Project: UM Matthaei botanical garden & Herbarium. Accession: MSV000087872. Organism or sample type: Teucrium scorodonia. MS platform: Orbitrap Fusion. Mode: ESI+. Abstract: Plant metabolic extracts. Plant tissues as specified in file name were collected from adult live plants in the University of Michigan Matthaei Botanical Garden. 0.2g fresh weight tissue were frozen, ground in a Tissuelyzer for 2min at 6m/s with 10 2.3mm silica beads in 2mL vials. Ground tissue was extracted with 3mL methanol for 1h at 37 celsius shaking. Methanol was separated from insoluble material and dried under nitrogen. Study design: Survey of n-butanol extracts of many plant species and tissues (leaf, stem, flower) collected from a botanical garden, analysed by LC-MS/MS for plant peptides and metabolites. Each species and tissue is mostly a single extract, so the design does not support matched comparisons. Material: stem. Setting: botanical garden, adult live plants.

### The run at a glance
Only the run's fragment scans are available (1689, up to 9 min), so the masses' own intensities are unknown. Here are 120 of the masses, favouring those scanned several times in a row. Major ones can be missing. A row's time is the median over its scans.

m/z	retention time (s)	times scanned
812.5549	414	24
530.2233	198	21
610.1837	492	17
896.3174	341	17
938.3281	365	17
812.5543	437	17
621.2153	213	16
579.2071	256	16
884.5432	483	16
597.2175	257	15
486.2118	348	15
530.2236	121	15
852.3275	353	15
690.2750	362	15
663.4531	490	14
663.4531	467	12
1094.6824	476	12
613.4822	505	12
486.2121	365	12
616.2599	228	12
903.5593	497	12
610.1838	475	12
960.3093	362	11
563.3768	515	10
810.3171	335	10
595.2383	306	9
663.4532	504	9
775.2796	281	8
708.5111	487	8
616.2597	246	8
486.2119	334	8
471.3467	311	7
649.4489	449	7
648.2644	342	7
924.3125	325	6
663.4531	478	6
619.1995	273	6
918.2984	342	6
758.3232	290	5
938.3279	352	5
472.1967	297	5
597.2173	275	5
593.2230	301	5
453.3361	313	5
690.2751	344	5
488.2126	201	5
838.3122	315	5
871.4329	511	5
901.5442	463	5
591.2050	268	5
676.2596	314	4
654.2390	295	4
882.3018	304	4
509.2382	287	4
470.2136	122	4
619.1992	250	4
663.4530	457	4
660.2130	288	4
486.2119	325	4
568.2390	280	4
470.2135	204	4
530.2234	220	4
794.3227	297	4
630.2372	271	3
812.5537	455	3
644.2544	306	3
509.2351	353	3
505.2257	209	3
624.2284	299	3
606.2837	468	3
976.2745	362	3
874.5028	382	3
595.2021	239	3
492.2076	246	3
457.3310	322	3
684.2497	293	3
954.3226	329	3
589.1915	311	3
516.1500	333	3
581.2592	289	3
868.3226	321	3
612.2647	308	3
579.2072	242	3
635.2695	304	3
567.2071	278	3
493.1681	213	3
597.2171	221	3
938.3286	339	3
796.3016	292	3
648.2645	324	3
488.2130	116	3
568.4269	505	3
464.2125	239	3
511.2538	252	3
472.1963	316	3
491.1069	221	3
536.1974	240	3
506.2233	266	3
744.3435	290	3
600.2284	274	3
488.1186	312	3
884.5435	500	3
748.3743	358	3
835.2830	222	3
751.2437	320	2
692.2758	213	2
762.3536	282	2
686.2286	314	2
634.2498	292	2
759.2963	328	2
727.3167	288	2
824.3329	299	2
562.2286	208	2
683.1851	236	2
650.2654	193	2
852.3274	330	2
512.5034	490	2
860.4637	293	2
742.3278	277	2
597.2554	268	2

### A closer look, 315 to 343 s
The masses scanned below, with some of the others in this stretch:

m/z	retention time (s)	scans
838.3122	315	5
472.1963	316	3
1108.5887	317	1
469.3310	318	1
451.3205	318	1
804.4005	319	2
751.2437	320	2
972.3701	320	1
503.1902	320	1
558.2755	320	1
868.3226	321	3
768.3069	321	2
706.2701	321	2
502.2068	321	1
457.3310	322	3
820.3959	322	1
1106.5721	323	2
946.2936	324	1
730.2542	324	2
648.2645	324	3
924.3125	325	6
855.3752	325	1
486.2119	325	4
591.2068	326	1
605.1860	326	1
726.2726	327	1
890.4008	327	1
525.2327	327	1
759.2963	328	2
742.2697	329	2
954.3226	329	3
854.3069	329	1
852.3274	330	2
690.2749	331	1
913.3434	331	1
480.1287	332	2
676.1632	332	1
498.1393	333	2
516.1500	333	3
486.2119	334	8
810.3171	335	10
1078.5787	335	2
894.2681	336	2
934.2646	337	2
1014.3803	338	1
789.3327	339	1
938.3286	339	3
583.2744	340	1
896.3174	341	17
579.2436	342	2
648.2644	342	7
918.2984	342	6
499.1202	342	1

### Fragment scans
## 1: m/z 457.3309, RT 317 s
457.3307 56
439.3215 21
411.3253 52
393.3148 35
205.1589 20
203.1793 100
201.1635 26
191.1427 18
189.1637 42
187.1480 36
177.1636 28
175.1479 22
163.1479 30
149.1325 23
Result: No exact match. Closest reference: Maslinic acid, CC1(C)CCC2(C(=O)O)CCC3(C)C(=CCC4C5(C)CC(O)C(O)C(C)(C)C5CCC43C)C2C1 ([M+H]+ 473.3625), shifted by -16.0313 (-CH4). That gives C29H44O4 ([M+H]+). The link is tentative.
Peak assignments:
m/z 457.3307 C29H45O4+ (precursor)
m/z 439.3215 C29H43O3+ (loss of H2O)
m/z 411.3253 C28H43O2+ (loss of CH2O2)
m/z 393.3148 C28H41O+ (loss of CH2O2 + H2O)
m/z 205.1589 C14H21O+
m/z 203.1793 C15H23+
m/z 201.1635 C15H21+
m/z 191.1427 C13H19O+
m/z 189.1637 C14H21+
m/z 187.1480 C14H19+
m/z 177.1636 C13H21+
m/z 175.1479 C13H19+
m/z 163.1479 C12H19+
m/z 149.1325 C11H17+

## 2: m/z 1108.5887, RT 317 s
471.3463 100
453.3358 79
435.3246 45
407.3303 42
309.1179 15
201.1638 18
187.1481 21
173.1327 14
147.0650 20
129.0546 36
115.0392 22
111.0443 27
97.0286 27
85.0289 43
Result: Ion C53H90NO23+, likely [M+NH4]+ of C53H86O23; structure open. Confidence 0.94. Likely class: Prenol lipids.
Ranked candidates for C53H86O23 [M+NH4]+:
CC1OC(OC2C(OC(=O)C34CCC(C)(C)CC3C3=CCC5C6(C)CC(O)C(OC7OC(CO)C(O)C(O)C7O)C(C)(CO)C6CCC5(C)C3(C)CC4)OC(CO)C(O)C2O)C(O)C(O)C1OC1OCC(O)C(O)C1O (0.12)
something else (0.88)
Peak assignments:
m/z 471.3463 C30H47O4+
m/z 453.3358 C30H45O3+
m/z 435.3246 C30H43O2+
m/z 407.3303 C29H43O+
m/z 309.1179 C12H21O9+
m/z 201.1638 C15H21+
m/z 187.1481 C14H19+
m/z 173.1327 C13H17+
m/z 147.0650 C6H11O4+
m/z 129.0546 C6H9O3+
m/z 115.0392 C5H7O3+
m/z 111.0443 C6H7O2+
m/z 97.0286 C5H5O2+
m/z 85.0289 C4H5O2+

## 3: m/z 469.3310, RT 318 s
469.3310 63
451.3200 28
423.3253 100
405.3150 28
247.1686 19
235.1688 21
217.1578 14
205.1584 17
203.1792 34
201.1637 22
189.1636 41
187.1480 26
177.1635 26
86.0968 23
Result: Mass differences fit H2O to 451.3200, CH2O2 to 423.3253, CH2O2 + H2O to 405.3150. By mass alone: 86.0968 C5H12N+. Possible markers: 86.0968 (leucine or isoleucine immonium). Formula: undetermined. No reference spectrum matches.

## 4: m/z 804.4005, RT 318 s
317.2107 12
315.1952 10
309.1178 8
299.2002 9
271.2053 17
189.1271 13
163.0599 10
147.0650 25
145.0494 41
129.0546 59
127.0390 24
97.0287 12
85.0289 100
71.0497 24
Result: Ion C38H62NO17+, likely [M+NH4]+ of C38H58O17; structure open. Confidence 0.99. Likely class: Prenol lipids.
Peak assignments:
m/z 317.2107 C20H29O3+
m/z 315.1952 C20H27O3+
m/z 309.1178 C12H21O9+
m/z 299.2002 C20H27O2+
m/z 271.2053 C19H27O+
m/z 189.1271 C13H17O+
m/z 163.0599 C6H11O5+
m/z 147.0650 C6H11O4+
m/z 145.0494 C6H9O4+
m/z 129.0546 C6H9O3+
m/z 127.0390 C6H7O3+
m/z 97.0287 C5H5O2+
m/z 85.0289 C4H5O2+
m/z 71.0497 C4H7O+

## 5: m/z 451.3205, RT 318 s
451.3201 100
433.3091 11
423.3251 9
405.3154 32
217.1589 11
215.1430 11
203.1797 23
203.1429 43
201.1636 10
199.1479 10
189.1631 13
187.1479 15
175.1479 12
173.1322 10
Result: Ion formula C30H43O3+; adduct and structure open. Confidence 1.00. Likely class: Prenol lipids.
Peak assignments:
m/z 451.3201 C30H43O3+ (precursor)
m/z 433.3091 C30H41O2+ (loss of H2O)
m/z 423.3251 C29H43O2+ (loss of CO)
m/z 405.3154 C29H41O+ (loss of CH2O2)
m/z 217.1589 C15H21O+
m/z 215.1430 C15H19O+
m/z 203.1797 C15H23+
m/z 203.1429 C14H19O+
m/z 201.1636 C15H21+
m/z 199.1479 C15H19+
m/z 189.1631 C14H21+
m/z 187.1479 C14H19+
m/z 175.1479 C13H19+
m/z 173.1322 C13H17+

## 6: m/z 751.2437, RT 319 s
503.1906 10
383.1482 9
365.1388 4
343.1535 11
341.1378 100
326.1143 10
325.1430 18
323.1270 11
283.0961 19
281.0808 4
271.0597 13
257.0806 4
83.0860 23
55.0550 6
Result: Tentative formulas, best first: C35H43O18+ 0.90. If right, neutral C35H42O18, [M+H]+. Assuming C35H43O18+: assigned ions: 503.1906 C26H31O10+, 383.1482 C22H23O6+, 365.1388 C22H21O5+, 343.1535 C20H23O5+, 341.1378 C20H21O5+, 325.1430 C20H21O4+, 323.1270 C20H19O4+, 283.0961 C17H15O4+, 281.0808 C17H13O4+, 271.0597 C15H11O5+, 257.0806 C15H13O4+, 83.0860 C6H11+, 55.0550 C4H7+. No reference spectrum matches.

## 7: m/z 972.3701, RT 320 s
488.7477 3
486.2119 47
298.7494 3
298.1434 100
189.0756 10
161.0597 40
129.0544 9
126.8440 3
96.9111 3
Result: Ion formula C44H62NO23+; adduct and structure open. Confidence 0.98. Likely class: Organooxygen compounds.
Peak assignments:
m/z 486.2119 C26H32NO8+
m/z 298.1434 C18H20NO3+
m/z 189.0756 C8H13O5+
m/z 161.0597 C10H9O2+
m/z 129.0544 C6H9O3+

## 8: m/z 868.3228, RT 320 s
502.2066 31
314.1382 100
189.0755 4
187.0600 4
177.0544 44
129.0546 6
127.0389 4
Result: Ion C40H54NO20+, likely [M+H]+ of C40H53NO20; structure open. Confidence 0.86.
Peak assignments:
m/z 502.2066 C26H32NO9+
m/z 314.1382 C18H20NO4+
m/z 187.0600 C8H11O5+
m/z 177.0544 C10H9O3+
m/z 129.0546 C6H9O3+

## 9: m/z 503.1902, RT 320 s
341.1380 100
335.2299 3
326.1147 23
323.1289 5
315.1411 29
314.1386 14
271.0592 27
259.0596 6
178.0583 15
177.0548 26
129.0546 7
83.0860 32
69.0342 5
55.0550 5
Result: Best ion formula, uncertain: C26H31O10+. Confidence 0.62.
Peak assignments:
m/z 341.1380 C20H21O5+ (loss of C6H10O5)
m/z 326.1147 C19H18O5+•
m/z 323.1289 C20H19O4+ (loss of C6H12O6)
m/z 271.0592 C15H11O5+
m/z 259.0596 C14H11O5+
m/z 177.0548 C10H9O3+
m/z 129.0546 C6H9O3+
m/z 83.0860 C6H11+
m/z 69.0342 C4H5O+
m/z 55.0550 C4H7+

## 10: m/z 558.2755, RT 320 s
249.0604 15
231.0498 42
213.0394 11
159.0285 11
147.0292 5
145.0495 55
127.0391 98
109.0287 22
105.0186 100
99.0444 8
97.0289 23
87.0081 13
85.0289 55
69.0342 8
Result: Ion C23H44NO14+, likely [M+NH4]+ of C23H40O14; structure open. Confidence 0.98.
Peak assignments:
m/z 249.0604 C9H13O8+
m/z 231.0498 C9H11O7+
m/z 213.0394 C9H9O6+
m/z 159.0285 C6H7O5+
m/z 147.0292 C5H7O5+
m/z 145.0495 C6H9O4+
m/z 127.0391 C6H7O3+
m/z 109.0287 C6H5O2+
m/z 105.0186 C3H5O4+
m/z 99.0444 C5H7O2+
m/z 97.0289 C5H5O2+
m/z 87.0081 C3H3O3+
m/z 85.0289 C4H5O2+
m/z 69.0342 C4H5O+

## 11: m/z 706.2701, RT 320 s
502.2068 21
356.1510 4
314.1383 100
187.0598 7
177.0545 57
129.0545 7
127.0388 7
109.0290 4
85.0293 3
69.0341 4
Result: Ion C34H44NO15+, likely [M+H]+ of C34H43NO15; structure open. Confidence 0.99.
Peak assignments:
m/z 502.2068 C26H32NO9+
m/z 356.1510 C20H22NO5+
m/z 314.1383 C18H20NO4+
m/z 187.0598 C8H11O5+
m/z 177.0545 C10H9O3+
m/z 129.0545 C6H9O3+
m/z 127.0388 C6H7O3+
m/z 109.0290 C6H5O2+

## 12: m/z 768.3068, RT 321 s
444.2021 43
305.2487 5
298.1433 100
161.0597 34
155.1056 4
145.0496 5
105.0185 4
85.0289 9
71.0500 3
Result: Ion C36H50NO17+, likely [M+H]+ of C36H49NO17; structure open. Confidence 0.98. Likely class: Organooxygen compounds.
Peak assignments:
m/z 444.2021 C24H30NO7+
m/z 305.2487 C20H33O2+
m/z 298.1433 C18H20NO3+
m/z 161.0597 C10H9O2+
m/z 145.0496 C6H9O4+
m/z 85.0289 C4H5O2+

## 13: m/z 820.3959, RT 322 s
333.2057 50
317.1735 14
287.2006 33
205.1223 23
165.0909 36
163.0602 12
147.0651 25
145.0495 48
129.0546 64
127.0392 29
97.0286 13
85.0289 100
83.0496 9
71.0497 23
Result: Ion C38H62NO18+, likely [M+NH4]+ of C38H58O18; structure open. Confidence 0.99. Likely class: Prenol lipids.
Peak assignments:
m/z 333.2057 C20H29O4+
m/z 317.1735 C19H25O4+
m/z 287.2006 C19H27O2+
m/z 205.1223 C13H17O2+
m/z 165.0909 C10H13O2+
m/z 163.0602 C6H11O5+
m/z 147.0651 C6H11O4+
m/z 145.0495 C6H9O4+
m/z 129.0546 C6H9O3+
m/z 127.0392 C6H7O3+
m/z 97.0286 C5H5O2+
m/z 85.0289 C4H5O2+
m/z 83.0496 C5H7O+
m/z 71.0497 C4H7O+

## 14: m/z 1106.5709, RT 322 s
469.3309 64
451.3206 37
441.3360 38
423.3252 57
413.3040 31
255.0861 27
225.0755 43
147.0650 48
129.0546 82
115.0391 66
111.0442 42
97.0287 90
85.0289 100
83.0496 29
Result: [M+NH4]+ of C53H84O23; a weak lead is CC1OC(OC2C(OC3CCC4(C)C(CCC5(C)C4CC=C4C6CC(C)(C(=O)O)CCC6(C(=O)OC6OC(COC7OC(CO)C(O)C(O)C7O)C(O)C(O)C6O)CCC45C)C3(C)C)OCC(O)C2O)C(O)C(O)C1O or something close to it. Confidence 0.50. Likely class: Prenol lipids.
Peak assignments:
m/z 469.3309 C30H45O4+
m/z 451.3206 C30H43O3+
m/z 441.3360 C29H45O3+
m/z 423.3252 C29H43O2+
m/z 413.3040 C27H41O3+
m/z 255.0861 C12H15O6+
m/z 225.0755 C11H13O5+
m/z 147.0650 C6H11O4+
m/z 129.0546 C6H9O3+
m/z 115.0391 C5H7O3+
m/z 111.0442 C6H7O2+
m/z 97.0287 C5H5O2+
m/z 85.0289 C4H5O2+
m/z 83.0496 C5H7O+

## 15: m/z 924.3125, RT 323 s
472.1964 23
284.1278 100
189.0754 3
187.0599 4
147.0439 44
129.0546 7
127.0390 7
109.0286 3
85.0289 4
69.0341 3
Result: Best ion formula, uncertain: C42H54NO22+. Confidence 0.74.
Peak assignments:
m/z 472.1964 C25H30NO8+
m/z 284.1278 C17H18NO3+
m/z 147.0439 C9H7O2+
m/z 129.0546 C6H9O3+
m/z 127.0390 C6H7O3+

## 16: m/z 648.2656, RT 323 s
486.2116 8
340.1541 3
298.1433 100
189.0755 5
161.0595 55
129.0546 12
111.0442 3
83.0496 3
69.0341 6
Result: Ion C32H42NO13+, likely [M+H]+ of C32H41NO13; structure open. Confidence 0.99.
Peak assignments:
m/z 486.2116 C26H32NO8+ (loss of C6H10O5)
m/z 298.1433 C18H20NO3+
m/z 189.0755 C8H13O5+
m/z 161.0595 C10H9O2+
m/z 129.0546 C6H9O3+
m/z 69.0341 C4H5O+

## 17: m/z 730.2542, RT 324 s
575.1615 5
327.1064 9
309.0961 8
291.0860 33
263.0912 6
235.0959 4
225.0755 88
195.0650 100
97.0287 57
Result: Best ion formula, uncertain: C32H44NO18+. Confidence 0.51.
Peak assignments:
m/z 575.1615 C24H31O16+ (loss of C8H13NO2)
m/z 327.1064 C15H19O8+
m/z 309.0961 C15H17O7+
m/z 291.0860 C15H15O6+
m/z 263.0912 C14H15O5+
m/z 235.0959 C13H15O4+
m/z 225.0755 C11H13O5+
m/z 195.0650 C10H11O4+
m/z 97.0287 C5H5O2+

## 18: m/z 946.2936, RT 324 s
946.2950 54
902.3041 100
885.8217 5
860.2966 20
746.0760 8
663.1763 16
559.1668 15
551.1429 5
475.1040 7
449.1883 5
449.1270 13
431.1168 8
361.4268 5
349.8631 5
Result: Best ion formula, uncertain: C42H53NNaO22+. Another ion of the same compound would help confirm this. Confidence 0.73.
Peak assignments:
m/z 946.2950 C42H53NNaO22+ (precursor)
m/z 902.3041 C41H53NNaO20+ (loss of CO2)
m/z 860.2966 C39H51NNaO19+ (loss of C3H2O3)
m/z 449.1270 C16H26NaO13+

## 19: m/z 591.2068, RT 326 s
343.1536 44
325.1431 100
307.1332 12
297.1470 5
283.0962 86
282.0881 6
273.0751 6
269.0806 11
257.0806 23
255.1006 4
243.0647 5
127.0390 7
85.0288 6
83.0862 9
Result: Best ion formula, uncertain: C29H35O13+. Confidence 0.87.
Peak assignments:
m/z 343.1536 C20H23O5+
m/z 325.1431 C20H21O4+
m/z 307.1332 C20H19O3+
m/z 283.0962 C17H15O4+
m/z 273.0751 C15H13O5+
m/z 269.0806 C16H13O4+
m/z 257.0806 C15H13O4+
m/z 255.1006 C16H15O3+
m/z 243.0647 C14H11O4+
m/z 127.0390 C6H7O3+
m/z 85.0288 C4H5O2+
m/z 83.0862 C6H11+

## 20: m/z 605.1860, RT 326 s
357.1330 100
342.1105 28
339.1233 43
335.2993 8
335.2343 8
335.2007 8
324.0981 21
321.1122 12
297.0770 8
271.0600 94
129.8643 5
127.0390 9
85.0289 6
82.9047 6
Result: Best ion formula, uncertain: C29H33O14+. Confidence 0.73.
Peak assignments:
m/z 357.1330 C20H21O6+
m/z 342.1105 C19H18O6+•
m/z 339.1233 C20H19O5+
m/z 335.2007 C23H27O2+
m/z 324.0981 C19H16O5+•
m/z 321.1122 C20H17O4+
m/z 297.0770 C17H13O5+
m/z 271.0600 C15H11O5+
m/z 127.0390 C6H7O3+
m/z 85.0289 C4H5O2+

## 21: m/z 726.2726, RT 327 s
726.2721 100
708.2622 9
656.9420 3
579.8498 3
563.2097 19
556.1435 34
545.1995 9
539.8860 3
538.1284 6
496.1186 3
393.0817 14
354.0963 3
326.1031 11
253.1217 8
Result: Best ion formula, uncertain: C35H45NNaO14+. Another ion of the same compound would help confirm this. Confidence 0.68.
Peak assignments:
m/z 726.2721 C35H45NNaO14+ (precursor)
m/z 708.2622 C35H43NNaO13+ (loss of H2O)
m/z 563.2097 C26H36NaO12+ (loss of C9H9NO2)
m/z 538.1284 C22H27NaO14+•
m/z 496.1186 C20H25NaO13+•
m/z 326.1031 C18H16NO5+
m/z 253.1217 C17H17O2+

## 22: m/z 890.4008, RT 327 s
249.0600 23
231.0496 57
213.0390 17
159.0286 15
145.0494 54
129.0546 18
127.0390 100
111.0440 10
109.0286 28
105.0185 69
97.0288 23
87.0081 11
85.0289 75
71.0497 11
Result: Ion C41H64NO20+, likely [M+NH4]+ of C41H60O20; structure open. Confidence 0.92.
Peak assignments:
m/z 249.0600 C9H13O8+
m/z 231.0496 C9H11O7+
m/z 213.0390 C9H9O6+
m/z 159.0286 C6H7O5+
m/z 145.0494 C6H9O4+
m/z 129.0546 C6H9O3+
m/z 127.0390 C6H7O3+
m/z 111.0440 C6H7O2+
m/z 109.0286 C6H5O2+
m/z 105.0185 C3H5O4+
m/z 97.0288 C5H5O2+
m/z 87.0081 C3H3O3+
m/z 85.0289 C4H5O2+
m/z 71.0497 C4H7O+

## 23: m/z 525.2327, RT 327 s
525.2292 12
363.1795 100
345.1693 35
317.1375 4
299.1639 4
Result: Ion C26H37O11+, likely [M+H]+ of C26H36O11; structure open. Confidence 0.72.
Ranked candidates for C26H36O11 [M+H]+:
Gibberellin A38 glucosyl ester, C=C1CC23CC1(O)CCC2C12CCC(O)C(C)(C(=O)OC1)C2C3C(=O)OC1OC(CO)C(O)C(O)C1O (0.11)
something else (0.89)
Peak assignments:
m/z 525.2292 C26H37O11+ (precursor)
m/z 363.1795 C20H27O6+ (loss of C6H10O5)
m/z 345.1693 C20H25O5+ (loss of C6H12O6)
m/z 317.1375 C18H21O5+

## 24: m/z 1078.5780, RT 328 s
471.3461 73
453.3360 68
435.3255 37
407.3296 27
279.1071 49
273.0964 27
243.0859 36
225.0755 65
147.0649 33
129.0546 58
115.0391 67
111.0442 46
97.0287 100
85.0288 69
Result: [M+NH4]+ of C52H84O22; a weak lead is CC1OC(OC2C(OC(=O)C34CCC(C)(C)CC3C3=CCC5C6(C)CC(O)C(O)C(C)(CO)C6CCC5(C)C3(C)CC4)OC(CO)C(O)C2O)C(O)C(OC2OCC(O)(CO)C2O)C1OC1OCC(O)C(O)C1O or something close to it. Confidence 0.52. Likely class: Prenol lipids.
Peak assignments:
m/z 471.3461 C30H47O4+
m/z 453.3360 C30H45O3+
m/z 435.3255 C30H43O2+
m/z 407.3296 C29H43O+
m/z 279.1071 C11H19O8+
m/z 273.0964 C12H17O7+
m/z 243.0859 C11H15O6+
m/z 225.0755 C11H13O5+
m/z 147.0649 C6H11O4+
m/z 129.0546 C6H9O3+
m/z 115.0391 C5H7O3+
m/z 111.0442 C6H7O2+
m/z 97.0287 C5H5O2+
m/z 85.0288 C4H5O2+

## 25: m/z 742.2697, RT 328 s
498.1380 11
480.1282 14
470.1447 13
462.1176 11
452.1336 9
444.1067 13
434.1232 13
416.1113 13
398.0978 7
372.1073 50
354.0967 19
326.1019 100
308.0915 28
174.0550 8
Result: Tentative formulas, best first: C37H44NO15+ 0.36. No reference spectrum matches.

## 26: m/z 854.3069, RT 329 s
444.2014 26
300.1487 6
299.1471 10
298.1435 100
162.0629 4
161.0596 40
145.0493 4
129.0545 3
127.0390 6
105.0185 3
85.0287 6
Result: Ion formula C39H52NO20+; adduct and structure open. Confidence 0.98. Likely class: Organooxygen compounds.
Peak assignments:
m/z 444.2014 C24H30NO7+
m/z 298.1435 C18H20NO3+
m/z 161.0596 C10H9O2+
m/z 127.0390 C6H7O3+
m/z 85.0287 C4H5O2+

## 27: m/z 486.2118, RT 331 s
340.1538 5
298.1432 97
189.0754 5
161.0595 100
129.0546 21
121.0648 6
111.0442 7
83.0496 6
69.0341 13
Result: Ion C26H32NO8+, likely [M+H]+ of C26H31NO8; structure open. Confidence 0.99.
Ranked candidates for C26H31NO8 [M+H]+:
COc1ccc(C=CC(=O)NCCc2ccc(OC3OC(C)C(OC(C)=O)C(O)C3O)cc2)cc1 (in silico) (0.16)
something else (0.84)
Peak assignments:
m/z 340.1538 C20H22NO4+ (loss of C6H10O4)
m/z 298.1432 C18H20NO3+ (loss of C8H12O5)
m/z 189.0754 C8H13O5+
m/z 161.0595 C10H9O2+
m/z 129.0546 C6H9O3+
m/z 121.0648 C8H9O+
m/z 111.0442 C6H7O2+
m/z 83.0496 C5H7O+
m/z 69.0341 C4H5O+

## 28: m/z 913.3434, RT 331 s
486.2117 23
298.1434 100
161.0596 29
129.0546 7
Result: Ion C41H57N2O21+, likely [M+NH4]+ of C41H53NO21; structure open. Another ion of the same compound would help confirm this. Confidence 0.74.
Peak assignments:
m/z 486.2117 C26H32NO8+
m/z 298.1434 C18H20NO3+
m/z 161.0596 C10H9O2+
m/z 129.0546 C6H9O3+

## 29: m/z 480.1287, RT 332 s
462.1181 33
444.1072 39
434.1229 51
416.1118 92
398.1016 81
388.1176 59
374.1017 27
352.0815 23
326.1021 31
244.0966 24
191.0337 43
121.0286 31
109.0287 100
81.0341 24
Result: Ion C25H22NO9+, likely [M+H]+ of C25H21NO9; structure open. Confidence 0.93.
Peak assignments:
m/z 462.1181 C25H20NO8+ (loss of H2O)
m/z 444.1072 C25H18NO7+ (loss of 2 H2O)
m/z 434.1229 C24H20NO7+ (loss of CH2O2)
m/z 416.1118 C24H18NO6+ (loss of CH2O2 + H2O)
m/z 398.1016 C24H16NO5+
m/z 388.1176 C23H18NO5+ (loss of C2H4O4)
m/z 374.1017 C22H16NO5+ (loss of C3H6O4)
m/z 352.0815 C19H14NO6+ (loss of C6H8O3)
m/z 326.1021 C18H16NO5+ (loss of C7H6O4)
m/z 244.0966 C14H14NO3+
m/z 191.0337 C10H7O4+
m/z 121.0286 C7H5O2+
m/z 109.0287 C6H5O2+
m/z 81.0341 C5H5O+

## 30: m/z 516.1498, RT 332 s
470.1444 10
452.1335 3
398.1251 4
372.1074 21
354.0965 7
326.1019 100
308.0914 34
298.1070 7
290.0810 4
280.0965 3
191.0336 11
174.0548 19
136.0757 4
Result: Ion formula C25H26NO11+; adduct and structure open. Confidence 0.95.
Peak assignments:
m/z 470.1444 C24H24NO9+ (loss of CH2O2)
m/z 398.1251 C21H20NO7+ (loss of C4H6O4)
m/z 372.1074 C19H18NO7+ (loss of C6H8O4)
m/z 354.0965 C19H16NO6+ (loss of C6H10O5)
m/z 326.1019 C18H16NO5+ (loss of C7H10O6)
m/z 308.0914 C18H14NO4+
m/z 298.1070 C17H16NO4+
m/z 290.0810 C18H12NO3+
m/z 191.0336 C10H7O4+
m/z 174.0548 C10H8NO2+

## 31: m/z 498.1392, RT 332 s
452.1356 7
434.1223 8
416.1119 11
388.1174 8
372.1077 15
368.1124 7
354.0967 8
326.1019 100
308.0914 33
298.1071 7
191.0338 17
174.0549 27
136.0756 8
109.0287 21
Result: Best ion formula, uncertain: C25H24NO10+. Confidence 0.51.
Peak assignments:
m/z 452.1356 C24H22NO8+ (loss of CH2O2)
m/z 434.1223 C24H20NO7+ (loss of CH2O2 + H2O)
m/z 416.1119 C24H18NO6+
m/z 388.1174 C23H18NO5+ (loss of C2H6O5)
m/z 372.1077 C19H18NO7+ (loss of C6H6O3)
m/z 368.1124 C20H18NO6+ (loss of C5H6O4)
m/z 354.0967 C19H16NO6+ (loss of C6H8O4)
m/z 326.1019 C18H16NO5+ (loss of C7H8O5)
m/z 308.0914 C18H14NO4+ (loss of C7H10O6)
m/z 298.1071 C17H16NO4+
m/z 191.0338 C10H7O4+
m/z 174.0549 C10H8NO2+
m/z 136.0756 C8H10NO+
m/z 109.0287 C6H5O2+

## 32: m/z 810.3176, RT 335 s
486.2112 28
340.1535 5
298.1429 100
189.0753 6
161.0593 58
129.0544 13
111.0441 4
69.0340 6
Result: Ion C38H52NO18+, likely [M+H]+ of C38H51NO18; structure open. Confidence 0.99. Likely class: Organooxygen compounds.
Peak assignments:
m/z 486.2112 C26H32NO8+
m/z 340.1535 C20H22NO4+
m/z 298.1429 C18H20NO3+
m/z 189.0753 C8H13O5+
m/z 161.0593 C10H9O2+
m/z 129.0544 C6H9O3+
m/z 69.0340 C4H5O+

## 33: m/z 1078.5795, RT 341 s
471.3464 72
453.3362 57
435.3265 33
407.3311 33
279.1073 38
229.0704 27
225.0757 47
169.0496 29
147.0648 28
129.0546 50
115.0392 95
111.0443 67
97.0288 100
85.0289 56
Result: Ion formula C52H88NO22+; adduct and structure open. Confidence 1.00. Likely class: Prenol lipids.
Peak assignments:
m/z 471.3464 C30H47O4+
m/z 453.3362 C30H45O3+
m/z 435.3265 C30H43O2+
m/z 407.3311 C29H43O+
m/z 279.1073 C11H19O8+
m/z 229.0704 C10H13O6+
m/z 225.0757 C11H13O5+
m/z 169.0496 C8H9O4+
m/z 147.0648 C6H11O4+
m/z 129.0546 C6H9O3+
m/z 115.0392 C5H7O3+
m/z 111.0443 C6H7O2+
m/z 97.0288 C5H5O2+
m/z 85.0289 C4H5O2+

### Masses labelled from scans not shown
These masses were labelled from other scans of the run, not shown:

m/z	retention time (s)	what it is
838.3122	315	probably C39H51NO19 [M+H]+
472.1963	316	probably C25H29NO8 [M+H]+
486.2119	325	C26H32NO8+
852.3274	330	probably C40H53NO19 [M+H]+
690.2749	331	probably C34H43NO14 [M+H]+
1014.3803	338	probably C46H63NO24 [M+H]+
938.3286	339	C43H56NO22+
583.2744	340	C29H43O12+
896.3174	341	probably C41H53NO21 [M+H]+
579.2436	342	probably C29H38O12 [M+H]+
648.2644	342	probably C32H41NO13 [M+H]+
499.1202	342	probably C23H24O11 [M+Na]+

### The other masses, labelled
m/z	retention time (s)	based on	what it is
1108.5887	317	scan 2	probably C53H86O23 [M+NH4]+
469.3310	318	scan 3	not assigned
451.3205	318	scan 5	C30H43O3+
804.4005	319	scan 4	probably C38H58O17 [M+NH4]+
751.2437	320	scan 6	not assigned
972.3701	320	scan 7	C44H62NO23+
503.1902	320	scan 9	tentatively C26H31O10+
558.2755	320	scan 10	probably C23H40O14 [M+NH4]+
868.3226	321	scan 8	probably C40H53NO20 [M+H]+
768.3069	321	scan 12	probably C36H49NO17 [M+H]+
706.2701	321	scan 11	probably C34H43NO15 [M+H]+
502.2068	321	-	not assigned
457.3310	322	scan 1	probably C29H44O4 [M+H]+
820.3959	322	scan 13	probably C38H58O18 [M+NH4]+
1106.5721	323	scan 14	tentatively CC1OC(OC2C(OC3CCC4(C)C(CCC5(C)C4CC=C4C6CC(C)(C(=O)O)CCC6(C(=O)OC6OC(COC7OC(CO)C(O)C(O)C7O)C(O)C(O)C6O)CCC45C)C3(C)C)OCC(O)C2O)C(O)C(O)C1O or an isomer, C53H84O23 [M+NH4]+
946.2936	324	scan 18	tentatively C42H53NNaO22+
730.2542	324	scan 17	tentatively C32H44NO18+
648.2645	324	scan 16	probably C32H41NO13 [M+H]+
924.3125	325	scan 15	tentatively C42H54NO22+
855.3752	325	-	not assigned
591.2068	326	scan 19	tentatively C29H35O13+
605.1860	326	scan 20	tentatively C29H33O14+
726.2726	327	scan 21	tentatively C35H45NNaO14+
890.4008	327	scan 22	probably C41H60O20 [M+NH4]+
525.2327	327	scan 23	probably C26H36O11 [M+H]+
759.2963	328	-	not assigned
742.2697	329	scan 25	not assigned
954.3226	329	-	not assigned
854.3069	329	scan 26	C39H52NO20+
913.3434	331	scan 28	probably C41H53NO21 [M+NH4]+
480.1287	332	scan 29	probably C25H21NO9 [M+H]+
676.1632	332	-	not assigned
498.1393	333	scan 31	tentatively C25H24NO10+
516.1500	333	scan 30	C25H26NO11+
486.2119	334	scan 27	probably C26H31NO8 [M+H]+
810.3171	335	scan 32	probably C38H51NO18 [M+H]+
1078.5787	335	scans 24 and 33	tentatively CC1OC(OC2C(OC(=O)C34CCC(C)(C)CC3C3=CCC5C6(C)CC(O)C(O)C(C)(CO)C6CCC5(C)C3(C)CC4)OC(CO)C(O)C2O)C(O)C(OC2OCC(O)(CO)C2O)C1OC1OCC(O)C(O)C1O or an isomer, C52H84O22 [M+NH4]+
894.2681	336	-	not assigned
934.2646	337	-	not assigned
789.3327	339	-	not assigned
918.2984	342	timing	probably [M+Na]+ of the molecule that gives 896.3174 (C41H53NO21)

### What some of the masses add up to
- At 341 s, 2 masses probably come from one molecule, C41H53NO21: 896.3174 [M+H]+ and 918.2984 [M+Na]+.